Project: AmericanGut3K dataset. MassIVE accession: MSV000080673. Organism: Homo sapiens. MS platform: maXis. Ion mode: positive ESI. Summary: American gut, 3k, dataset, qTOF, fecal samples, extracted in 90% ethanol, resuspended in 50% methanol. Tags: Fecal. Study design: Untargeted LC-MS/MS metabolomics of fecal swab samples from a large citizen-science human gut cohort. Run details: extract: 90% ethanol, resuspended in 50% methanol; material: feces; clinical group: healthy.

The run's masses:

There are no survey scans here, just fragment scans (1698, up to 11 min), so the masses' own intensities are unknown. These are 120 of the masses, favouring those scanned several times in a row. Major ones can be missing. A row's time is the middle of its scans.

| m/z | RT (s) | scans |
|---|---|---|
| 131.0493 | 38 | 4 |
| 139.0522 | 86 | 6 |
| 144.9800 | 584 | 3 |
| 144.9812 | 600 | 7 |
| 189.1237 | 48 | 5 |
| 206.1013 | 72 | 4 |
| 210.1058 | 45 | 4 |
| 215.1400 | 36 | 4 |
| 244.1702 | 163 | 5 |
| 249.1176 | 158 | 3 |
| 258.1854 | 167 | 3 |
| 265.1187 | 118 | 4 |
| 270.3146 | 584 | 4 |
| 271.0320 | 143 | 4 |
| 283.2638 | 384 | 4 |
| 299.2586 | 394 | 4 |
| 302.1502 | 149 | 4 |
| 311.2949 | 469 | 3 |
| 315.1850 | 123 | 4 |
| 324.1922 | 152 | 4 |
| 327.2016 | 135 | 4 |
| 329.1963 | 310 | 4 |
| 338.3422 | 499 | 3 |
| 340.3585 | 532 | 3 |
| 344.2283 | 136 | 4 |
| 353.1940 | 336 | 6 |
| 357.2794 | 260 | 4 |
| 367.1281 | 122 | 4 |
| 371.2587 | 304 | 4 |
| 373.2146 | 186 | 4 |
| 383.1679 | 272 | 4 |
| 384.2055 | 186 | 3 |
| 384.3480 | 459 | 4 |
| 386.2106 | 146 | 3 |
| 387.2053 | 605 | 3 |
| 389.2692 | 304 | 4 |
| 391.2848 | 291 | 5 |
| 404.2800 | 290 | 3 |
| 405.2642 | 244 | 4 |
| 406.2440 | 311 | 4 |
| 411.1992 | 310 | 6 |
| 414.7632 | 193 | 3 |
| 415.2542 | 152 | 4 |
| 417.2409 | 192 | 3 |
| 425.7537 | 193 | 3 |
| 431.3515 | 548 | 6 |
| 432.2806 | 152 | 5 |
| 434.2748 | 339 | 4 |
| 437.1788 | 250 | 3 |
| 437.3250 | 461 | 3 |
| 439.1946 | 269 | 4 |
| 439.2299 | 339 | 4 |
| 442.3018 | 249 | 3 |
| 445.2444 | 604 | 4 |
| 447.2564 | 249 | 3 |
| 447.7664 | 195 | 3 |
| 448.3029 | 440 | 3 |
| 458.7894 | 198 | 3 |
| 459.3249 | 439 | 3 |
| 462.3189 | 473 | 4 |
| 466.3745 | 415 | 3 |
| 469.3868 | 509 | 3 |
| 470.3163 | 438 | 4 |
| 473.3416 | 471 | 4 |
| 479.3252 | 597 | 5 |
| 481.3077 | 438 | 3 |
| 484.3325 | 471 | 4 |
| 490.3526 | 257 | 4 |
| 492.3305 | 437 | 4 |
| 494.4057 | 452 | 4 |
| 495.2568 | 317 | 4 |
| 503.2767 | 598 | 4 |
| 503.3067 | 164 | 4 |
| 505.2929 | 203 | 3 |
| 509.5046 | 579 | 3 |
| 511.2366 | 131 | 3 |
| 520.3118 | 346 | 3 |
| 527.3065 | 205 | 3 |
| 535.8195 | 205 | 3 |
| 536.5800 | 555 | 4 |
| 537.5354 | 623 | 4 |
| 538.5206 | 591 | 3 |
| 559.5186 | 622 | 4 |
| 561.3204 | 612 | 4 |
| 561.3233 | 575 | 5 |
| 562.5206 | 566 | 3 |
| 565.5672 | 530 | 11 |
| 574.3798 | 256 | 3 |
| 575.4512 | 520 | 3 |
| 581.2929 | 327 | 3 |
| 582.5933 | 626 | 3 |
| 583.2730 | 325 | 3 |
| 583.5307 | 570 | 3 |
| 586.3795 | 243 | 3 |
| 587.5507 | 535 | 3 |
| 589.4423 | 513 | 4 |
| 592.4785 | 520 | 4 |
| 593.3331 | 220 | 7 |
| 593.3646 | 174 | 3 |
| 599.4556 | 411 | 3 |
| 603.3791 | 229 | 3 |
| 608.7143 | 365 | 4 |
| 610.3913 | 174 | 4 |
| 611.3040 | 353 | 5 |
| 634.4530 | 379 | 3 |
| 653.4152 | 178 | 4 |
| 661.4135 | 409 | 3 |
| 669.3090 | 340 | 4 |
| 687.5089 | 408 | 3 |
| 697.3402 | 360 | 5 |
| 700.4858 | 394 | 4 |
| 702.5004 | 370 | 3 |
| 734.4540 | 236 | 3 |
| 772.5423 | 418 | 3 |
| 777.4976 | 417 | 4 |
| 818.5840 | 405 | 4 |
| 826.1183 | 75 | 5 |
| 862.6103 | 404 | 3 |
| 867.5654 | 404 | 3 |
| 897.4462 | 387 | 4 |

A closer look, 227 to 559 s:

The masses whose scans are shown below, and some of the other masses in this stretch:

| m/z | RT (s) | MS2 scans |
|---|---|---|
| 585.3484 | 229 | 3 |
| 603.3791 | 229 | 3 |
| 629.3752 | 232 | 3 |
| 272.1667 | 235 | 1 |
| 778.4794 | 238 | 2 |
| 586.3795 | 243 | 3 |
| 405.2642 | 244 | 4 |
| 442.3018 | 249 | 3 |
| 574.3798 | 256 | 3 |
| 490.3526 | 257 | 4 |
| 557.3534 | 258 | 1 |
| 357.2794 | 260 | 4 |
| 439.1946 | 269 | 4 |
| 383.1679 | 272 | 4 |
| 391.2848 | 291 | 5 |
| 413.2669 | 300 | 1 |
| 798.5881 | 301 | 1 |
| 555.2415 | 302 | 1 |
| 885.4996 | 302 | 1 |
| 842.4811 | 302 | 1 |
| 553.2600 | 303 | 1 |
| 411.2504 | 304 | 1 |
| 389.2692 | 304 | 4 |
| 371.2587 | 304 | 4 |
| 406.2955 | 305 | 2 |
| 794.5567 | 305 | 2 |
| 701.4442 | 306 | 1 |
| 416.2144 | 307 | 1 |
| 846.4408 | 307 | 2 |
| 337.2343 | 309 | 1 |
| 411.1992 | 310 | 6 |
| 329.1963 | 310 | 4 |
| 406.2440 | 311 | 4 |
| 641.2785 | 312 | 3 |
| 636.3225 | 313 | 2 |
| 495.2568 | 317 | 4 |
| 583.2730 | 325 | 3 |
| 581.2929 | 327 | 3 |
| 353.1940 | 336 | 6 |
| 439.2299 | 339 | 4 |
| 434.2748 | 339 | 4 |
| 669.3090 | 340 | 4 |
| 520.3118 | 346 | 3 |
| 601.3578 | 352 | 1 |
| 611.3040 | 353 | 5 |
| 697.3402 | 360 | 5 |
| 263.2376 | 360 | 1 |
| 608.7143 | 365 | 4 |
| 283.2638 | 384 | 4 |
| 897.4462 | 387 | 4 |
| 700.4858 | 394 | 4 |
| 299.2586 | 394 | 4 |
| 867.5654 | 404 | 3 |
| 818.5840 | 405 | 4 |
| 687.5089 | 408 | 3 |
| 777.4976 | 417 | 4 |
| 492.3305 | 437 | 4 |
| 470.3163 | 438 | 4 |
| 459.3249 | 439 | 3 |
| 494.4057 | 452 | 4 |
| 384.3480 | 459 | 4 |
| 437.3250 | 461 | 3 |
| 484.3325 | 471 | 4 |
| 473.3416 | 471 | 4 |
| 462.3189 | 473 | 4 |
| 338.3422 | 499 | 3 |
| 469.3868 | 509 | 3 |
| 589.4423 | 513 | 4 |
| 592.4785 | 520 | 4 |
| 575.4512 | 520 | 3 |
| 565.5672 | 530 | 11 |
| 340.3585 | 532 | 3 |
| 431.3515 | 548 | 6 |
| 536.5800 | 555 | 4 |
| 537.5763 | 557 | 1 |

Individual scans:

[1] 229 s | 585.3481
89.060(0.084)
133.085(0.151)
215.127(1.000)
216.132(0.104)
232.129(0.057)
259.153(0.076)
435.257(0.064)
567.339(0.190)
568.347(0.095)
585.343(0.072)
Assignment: Likely formula C27H52O13 ([M+H]+, ion C27H53O13+). Estimated probability 0.92.
Possible structures for C27H52O13 [M+H]+ (probability): 0.17 O=C(O)CCCCCCCC(=O)OCCOCCOCCOCCOCCOCCOCCOCCOCCO (in silico); 0.04 O=C(CCCCCCCC(=O)OCCOCCOCCOCCOCCO)OCCOCCOCCOCCO (in silico); 0.79 not listed

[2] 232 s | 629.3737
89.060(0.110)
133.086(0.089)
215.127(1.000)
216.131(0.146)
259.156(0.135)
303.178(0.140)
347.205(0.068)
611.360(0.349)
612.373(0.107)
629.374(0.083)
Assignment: Likely formula C29H56O14 ([M+H]+, ion C29H57O14+). Estimated probability 0.97.
Possible structures for C29H56O14 [M+H]+ (probability): 0.20 O=C(O)CCCCCCCC(=O)OCCOCCOCCOCCOCCOCCOCCOCCOCCOCCO (in silico); 0.80 not listed

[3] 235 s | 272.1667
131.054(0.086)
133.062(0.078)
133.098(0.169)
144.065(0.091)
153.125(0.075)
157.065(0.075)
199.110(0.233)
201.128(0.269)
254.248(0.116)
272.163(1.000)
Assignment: Unknown.

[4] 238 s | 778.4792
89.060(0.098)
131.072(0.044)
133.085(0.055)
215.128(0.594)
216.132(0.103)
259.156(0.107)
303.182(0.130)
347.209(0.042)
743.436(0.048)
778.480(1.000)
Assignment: The ion is C35H72NO17+. Estimated probability 0.99.

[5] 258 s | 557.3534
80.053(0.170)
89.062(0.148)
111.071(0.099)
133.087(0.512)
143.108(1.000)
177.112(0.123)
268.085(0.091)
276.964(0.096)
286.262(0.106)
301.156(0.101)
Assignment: The ion is C26H53O12+. Estimated probability 0.97.

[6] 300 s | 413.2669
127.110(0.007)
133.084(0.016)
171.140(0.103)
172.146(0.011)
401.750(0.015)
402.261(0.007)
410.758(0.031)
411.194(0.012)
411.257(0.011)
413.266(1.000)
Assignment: Tentative composition C24H38NaO4+. A better scan would help confirm this.

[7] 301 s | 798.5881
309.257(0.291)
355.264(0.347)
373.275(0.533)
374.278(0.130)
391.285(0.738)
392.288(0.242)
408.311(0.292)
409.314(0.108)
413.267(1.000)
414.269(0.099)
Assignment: Tentative composition C48H80NO8+. Another ion of the same compound would help confirm this. Estimated probability 0.89.

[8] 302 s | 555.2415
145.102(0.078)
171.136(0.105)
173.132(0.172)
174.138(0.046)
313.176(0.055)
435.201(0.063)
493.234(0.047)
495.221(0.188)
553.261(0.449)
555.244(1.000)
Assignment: Neutral losses: C2H4O2 to 495.221. Tentative composition C25H40NaO12+. Another ion of the same compound would help confirm this.

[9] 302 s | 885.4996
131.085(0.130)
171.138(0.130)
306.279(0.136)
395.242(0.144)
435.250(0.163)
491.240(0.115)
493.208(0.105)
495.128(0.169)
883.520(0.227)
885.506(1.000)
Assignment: Low-mass fragments fit 171.138 C10H19O2+, 131.085 C10H11+.

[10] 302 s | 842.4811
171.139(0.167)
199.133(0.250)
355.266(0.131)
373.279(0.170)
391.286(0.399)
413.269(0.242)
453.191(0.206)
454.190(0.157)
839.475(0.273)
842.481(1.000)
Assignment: No annotation.

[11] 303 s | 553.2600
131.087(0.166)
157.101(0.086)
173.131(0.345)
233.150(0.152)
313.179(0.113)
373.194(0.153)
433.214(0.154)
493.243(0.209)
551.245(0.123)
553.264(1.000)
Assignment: Tentative composition C26H42NaO11+. A better scan would help confirm this.

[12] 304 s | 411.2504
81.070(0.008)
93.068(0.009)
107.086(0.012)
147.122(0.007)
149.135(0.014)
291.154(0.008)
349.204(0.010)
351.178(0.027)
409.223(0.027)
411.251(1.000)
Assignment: Tentative composition C24H36NaO4+. A better scan would help confirm this.

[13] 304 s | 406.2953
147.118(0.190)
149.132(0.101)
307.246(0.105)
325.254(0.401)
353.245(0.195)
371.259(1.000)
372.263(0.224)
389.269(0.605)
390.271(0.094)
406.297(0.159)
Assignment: Neutral losses: NH3 to 389.269, H2O + NH3 to 371.259. The ion is C24H40NO4+. A better scan would help confirm this. Estimated probability 0.97.
Possible structures for C24H36O4 [M+NH4]+ (probability): 0.22 3,12-Diketocholanic acid, CC(CCC(=O)O)C1CCC2C3CCC4CC(=O)CCC4(C)C3CC(=O)C12C; 0.11 7alpha-hydroxy-3-oxochol-4-en-24-oate, CC(CCC(=O)O)C1CCC2C3C(O)CC4=CC(=O)CCC4(C)C3CCC12C; 0.04 3beta-Hydroxy-11-oxo-5beta-chol-8-en-24-oic Acid, CC(CCC(=O)O)C1CCC2C3=C(C(=O)CC21C)C1(C)CCC(O)CC1CC3; 0.04 3,6-Diketocholanic acid, CC(CCC(=O)O)C1CCC2C3CC(=O)C4CC(=O)CCC4(C)C3CCC12C; 0.03 3beta-Hydroxy-7-oxochol-5-en-24-oic Acid, CC(CCC(=O)O)C1CCC2C3C(=O)C=C4CC(O)CCC4(C)C3CCC12C; 0.56 not listed

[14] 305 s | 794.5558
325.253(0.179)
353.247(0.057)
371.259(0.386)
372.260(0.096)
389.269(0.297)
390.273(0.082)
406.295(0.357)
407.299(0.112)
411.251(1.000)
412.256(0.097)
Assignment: Tentative composition C48H76NO8+. Another ion of the same compound would help confirm this. Estimated probability 0.88.

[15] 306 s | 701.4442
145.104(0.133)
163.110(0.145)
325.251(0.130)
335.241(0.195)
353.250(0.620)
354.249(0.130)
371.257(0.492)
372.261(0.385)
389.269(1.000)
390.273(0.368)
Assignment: No annotation.

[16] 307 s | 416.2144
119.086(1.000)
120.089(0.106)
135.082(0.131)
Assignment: Tentative composition C17H30N5O7+. The call may need more than this one scan. Estimated probability 0.57.

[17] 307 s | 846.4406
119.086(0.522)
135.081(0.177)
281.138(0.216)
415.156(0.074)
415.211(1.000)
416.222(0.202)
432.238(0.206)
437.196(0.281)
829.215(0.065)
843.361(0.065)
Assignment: Tentative composition C48H64NO12+. Another ion of the same compound would help confirm this. Estimated probability 0.55.

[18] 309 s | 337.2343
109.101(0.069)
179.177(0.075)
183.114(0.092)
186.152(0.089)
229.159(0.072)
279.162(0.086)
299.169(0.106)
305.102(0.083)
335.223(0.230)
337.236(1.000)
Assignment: Tentative composition C18H34NaO4+. Another ion of the same compound would help confirm this.

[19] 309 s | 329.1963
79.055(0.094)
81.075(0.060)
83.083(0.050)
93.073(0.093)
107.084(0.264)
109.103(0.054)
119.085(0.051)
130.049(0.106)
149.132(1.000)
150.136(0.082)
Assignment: Neutral losses: C6H12O6 to 149.132. Likely formula C17H28O6 ([M+H]+, ion C17H29O6+). A better scan would help confirm this. Estimated probability 0.88.

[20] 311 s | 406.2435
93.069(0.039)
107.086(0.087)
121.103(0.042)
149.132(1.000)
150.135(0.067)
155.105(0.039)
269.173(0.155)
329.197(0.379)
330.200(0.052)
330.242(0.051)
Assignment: Tentative composition C19H36NO8+. A better scan would help confirm this. Estimated probability 0.89.

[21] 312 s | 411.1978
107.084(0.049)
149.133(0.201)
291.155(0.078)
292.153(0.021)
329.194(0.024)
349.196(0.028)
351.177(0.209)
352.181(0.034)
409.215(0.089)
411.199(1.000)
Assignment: Neutral losses: C2H4O2 to 351.177. The ion is C19H32NaO8+. A better scan would help confirm this. Estimated probability 0.91.

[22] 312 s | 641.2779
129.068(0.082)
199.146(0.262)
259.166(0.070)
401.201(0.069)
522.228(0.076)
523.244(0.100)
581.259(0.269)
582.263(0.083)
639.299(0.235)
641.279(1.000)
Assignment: Tentative composition C29H46NaO14+.

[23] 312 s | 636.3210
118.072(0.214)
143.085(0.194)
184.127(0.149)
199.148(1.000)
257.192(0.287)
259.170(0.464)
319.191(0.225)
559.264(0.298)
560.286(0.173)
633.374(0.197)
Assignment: Low-mass fragments fit 143.085 C11H11+.

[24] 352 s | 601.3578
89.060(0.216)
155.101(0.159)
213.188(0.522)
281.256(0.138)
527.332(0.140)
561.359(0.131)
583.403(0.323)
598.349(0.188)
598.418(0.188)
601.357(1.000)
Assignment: Low-mass fragments fit 89.060 C4H9O2+. Often a marker: 89.060 (polyethylene glycol unit); isomers are possible.

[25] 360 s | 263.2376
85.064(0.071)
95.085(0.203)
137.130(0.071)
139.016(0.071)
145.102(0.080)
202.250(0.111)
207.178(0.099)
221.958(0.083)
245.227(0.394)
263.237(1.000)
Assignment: Neutral losses: H2O to 245.227. The ion is C18H31O+.

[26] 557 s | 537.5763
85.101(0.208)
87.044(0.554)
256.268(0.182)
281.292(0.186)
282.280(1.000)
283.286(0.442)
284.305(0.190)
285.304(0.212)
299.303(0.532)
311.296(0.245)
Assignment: Low-mass fragments fit 87.044 C4H7O2+, 85.101 C6H13+.

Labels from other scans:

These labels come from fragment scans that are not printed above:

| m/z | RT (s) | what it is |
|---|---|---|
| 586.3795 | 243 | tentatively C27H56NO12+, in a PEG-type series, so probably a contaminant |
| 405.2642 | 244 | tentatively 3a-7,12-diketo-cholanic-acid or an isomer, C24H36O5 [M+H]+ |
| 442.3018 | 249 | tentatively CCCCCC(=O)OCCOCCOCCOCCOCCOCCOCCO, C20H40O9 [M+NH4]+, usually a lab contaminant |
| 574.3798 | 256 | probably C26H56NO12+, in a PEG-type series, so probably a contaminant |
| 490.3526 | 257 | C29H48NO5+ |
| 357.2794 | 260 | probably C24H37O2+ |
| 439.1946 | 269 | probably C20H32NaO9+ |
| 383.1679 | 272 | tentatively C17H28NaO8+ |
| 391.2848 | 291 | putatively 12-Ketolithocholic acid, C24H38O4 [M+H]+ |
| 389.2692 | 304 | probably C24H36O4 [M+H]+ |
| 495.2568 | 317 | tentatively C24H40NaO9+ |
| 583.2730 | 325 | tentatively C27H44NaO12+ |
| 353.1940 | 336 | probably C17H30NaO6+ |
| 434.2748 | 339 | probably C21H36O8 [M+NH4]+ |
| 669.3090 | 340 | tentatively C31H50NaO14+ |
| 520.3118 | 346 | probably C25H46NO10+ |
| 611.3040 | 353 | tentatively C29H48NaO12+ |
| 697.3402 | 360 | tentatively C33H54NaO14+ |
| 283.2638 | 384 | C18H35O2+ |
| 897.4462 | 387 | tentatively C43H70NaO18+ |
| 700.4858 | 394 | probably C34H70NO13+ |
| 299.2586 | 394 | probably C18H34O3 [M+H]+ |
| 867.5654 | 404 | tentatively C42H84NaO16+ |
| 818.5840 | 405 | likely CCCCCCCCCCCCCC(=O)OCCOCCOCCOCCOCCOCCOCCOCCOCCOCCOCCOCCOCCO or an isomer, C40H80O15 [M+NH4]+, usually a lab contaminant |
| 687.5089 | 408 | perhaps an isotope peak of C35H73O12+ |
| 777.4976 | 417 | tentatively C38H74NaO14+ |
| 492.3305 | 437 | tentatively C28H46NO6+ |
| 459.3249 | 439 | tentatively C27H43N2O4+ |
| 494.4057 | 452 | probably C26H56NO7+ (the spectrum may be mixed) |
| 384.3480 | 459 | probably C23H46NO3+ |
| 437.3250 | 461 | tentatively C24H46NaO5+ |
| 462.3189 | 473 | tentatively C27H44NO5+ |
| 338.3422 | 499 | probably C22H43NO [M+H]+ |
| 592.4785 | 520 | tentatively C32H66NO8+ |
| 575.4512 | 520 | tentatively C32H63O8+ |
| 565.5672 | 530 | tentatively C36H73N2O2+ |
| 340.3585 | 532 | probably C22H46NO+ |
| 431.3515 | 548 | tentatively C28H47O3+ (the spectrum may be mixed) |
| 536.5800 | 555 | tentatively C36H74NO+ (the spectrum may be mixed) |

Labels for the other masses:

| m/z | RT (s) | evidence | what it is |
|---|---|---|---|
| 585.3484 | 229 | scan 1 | probably C27H52O13 [M+H]+, in a PEG-type series, so probably a contaminant |
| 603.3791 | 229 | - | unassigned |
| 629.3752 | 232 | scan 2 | probably C29H56O14 [M+H]+, in a PEG-type series, so probably a contaminant |
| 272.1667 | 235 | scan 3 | unassigned |
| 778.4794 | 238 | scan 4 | C35H72NO17+, in a PEG-type series, so probably a contaminant |
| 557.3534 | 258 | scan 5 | C26H53O12+, in a PEG-type series, so probably a contaminant |
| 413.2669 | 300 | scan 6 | tentatively C24H38NaO4+ |
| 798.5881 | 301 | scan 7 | tentatively C48H80NO8+ |
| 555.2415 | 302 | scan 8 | tentatively C25H40NaO12+ |
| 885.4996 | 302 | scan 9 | unassigned |
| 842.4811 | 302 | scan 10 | unassigned |
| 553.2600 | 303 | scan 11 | tentatively C26H42NaO11+ |
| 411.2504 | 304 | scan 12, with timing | probably [M+Na]+ of the molecule that gives 389.2692 (C24H36O4) |
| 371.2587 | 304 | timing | probably [M+H-H2O]+ of the molecule that gives 389.2692 (C24H36O4) |
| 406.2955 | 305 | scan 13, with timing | probably [M+NH4]+ of the molecule that gives 389.2692 (C24H36O4) |
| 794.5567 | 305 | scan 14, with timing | probably [2M+NH4]+ of the molecule that gives 389.2692 (C24H36O4) |
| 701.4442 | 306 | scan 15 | unassigned |
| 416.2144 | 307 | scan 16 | tentatively C17H30N5O7+ |
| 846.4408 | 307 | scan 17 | tentatively C48H64NO12+ |
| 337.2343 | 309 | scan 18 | tentatively C18H34NaO4+ |
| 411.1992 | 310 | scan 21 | probably C19H32NaO8+ |
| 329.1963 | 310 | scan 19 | probably C17H28O6 [M+H]+ |
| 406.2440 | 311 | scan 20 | tentatively C19H36NO8+ |
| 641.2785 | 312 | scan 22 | tentatively C29H46NaO14+ |
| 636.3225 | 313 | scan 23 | unassigned |
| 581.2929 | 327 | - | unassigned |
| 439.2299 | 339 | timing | probably [M+Na]+ of the molecule that gives 434.2748 (C21H36O8) |
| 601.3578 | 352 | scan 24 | unassigned |
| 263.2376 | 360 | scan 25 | probably C18H31O+ |
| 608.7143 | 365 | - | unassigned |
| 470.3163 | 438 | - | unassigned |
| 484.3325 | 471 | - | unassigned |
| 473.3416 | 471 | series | likely an ethoxylated polymer, one of a series with steps of C2H4O |
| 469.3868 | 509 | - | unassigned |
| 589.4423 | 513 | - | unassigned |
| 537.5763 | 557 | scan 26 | unassigned |

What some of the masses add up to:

- At 304 s, 5 masses probably come from one molecule, C24H36O4: 389.2692 [M+H]+, 411.2504 [M+Na]+, 406.2955 [M+NH4]+, 371.2587 [M+H-H2O]+ and 794.5567 [2M+NH4]+.
- At 339 s, 2 masses probably come from one molecule, C21H36O8: 434.2748 [M+NH4]+ and 439.2299 [M+Na]+.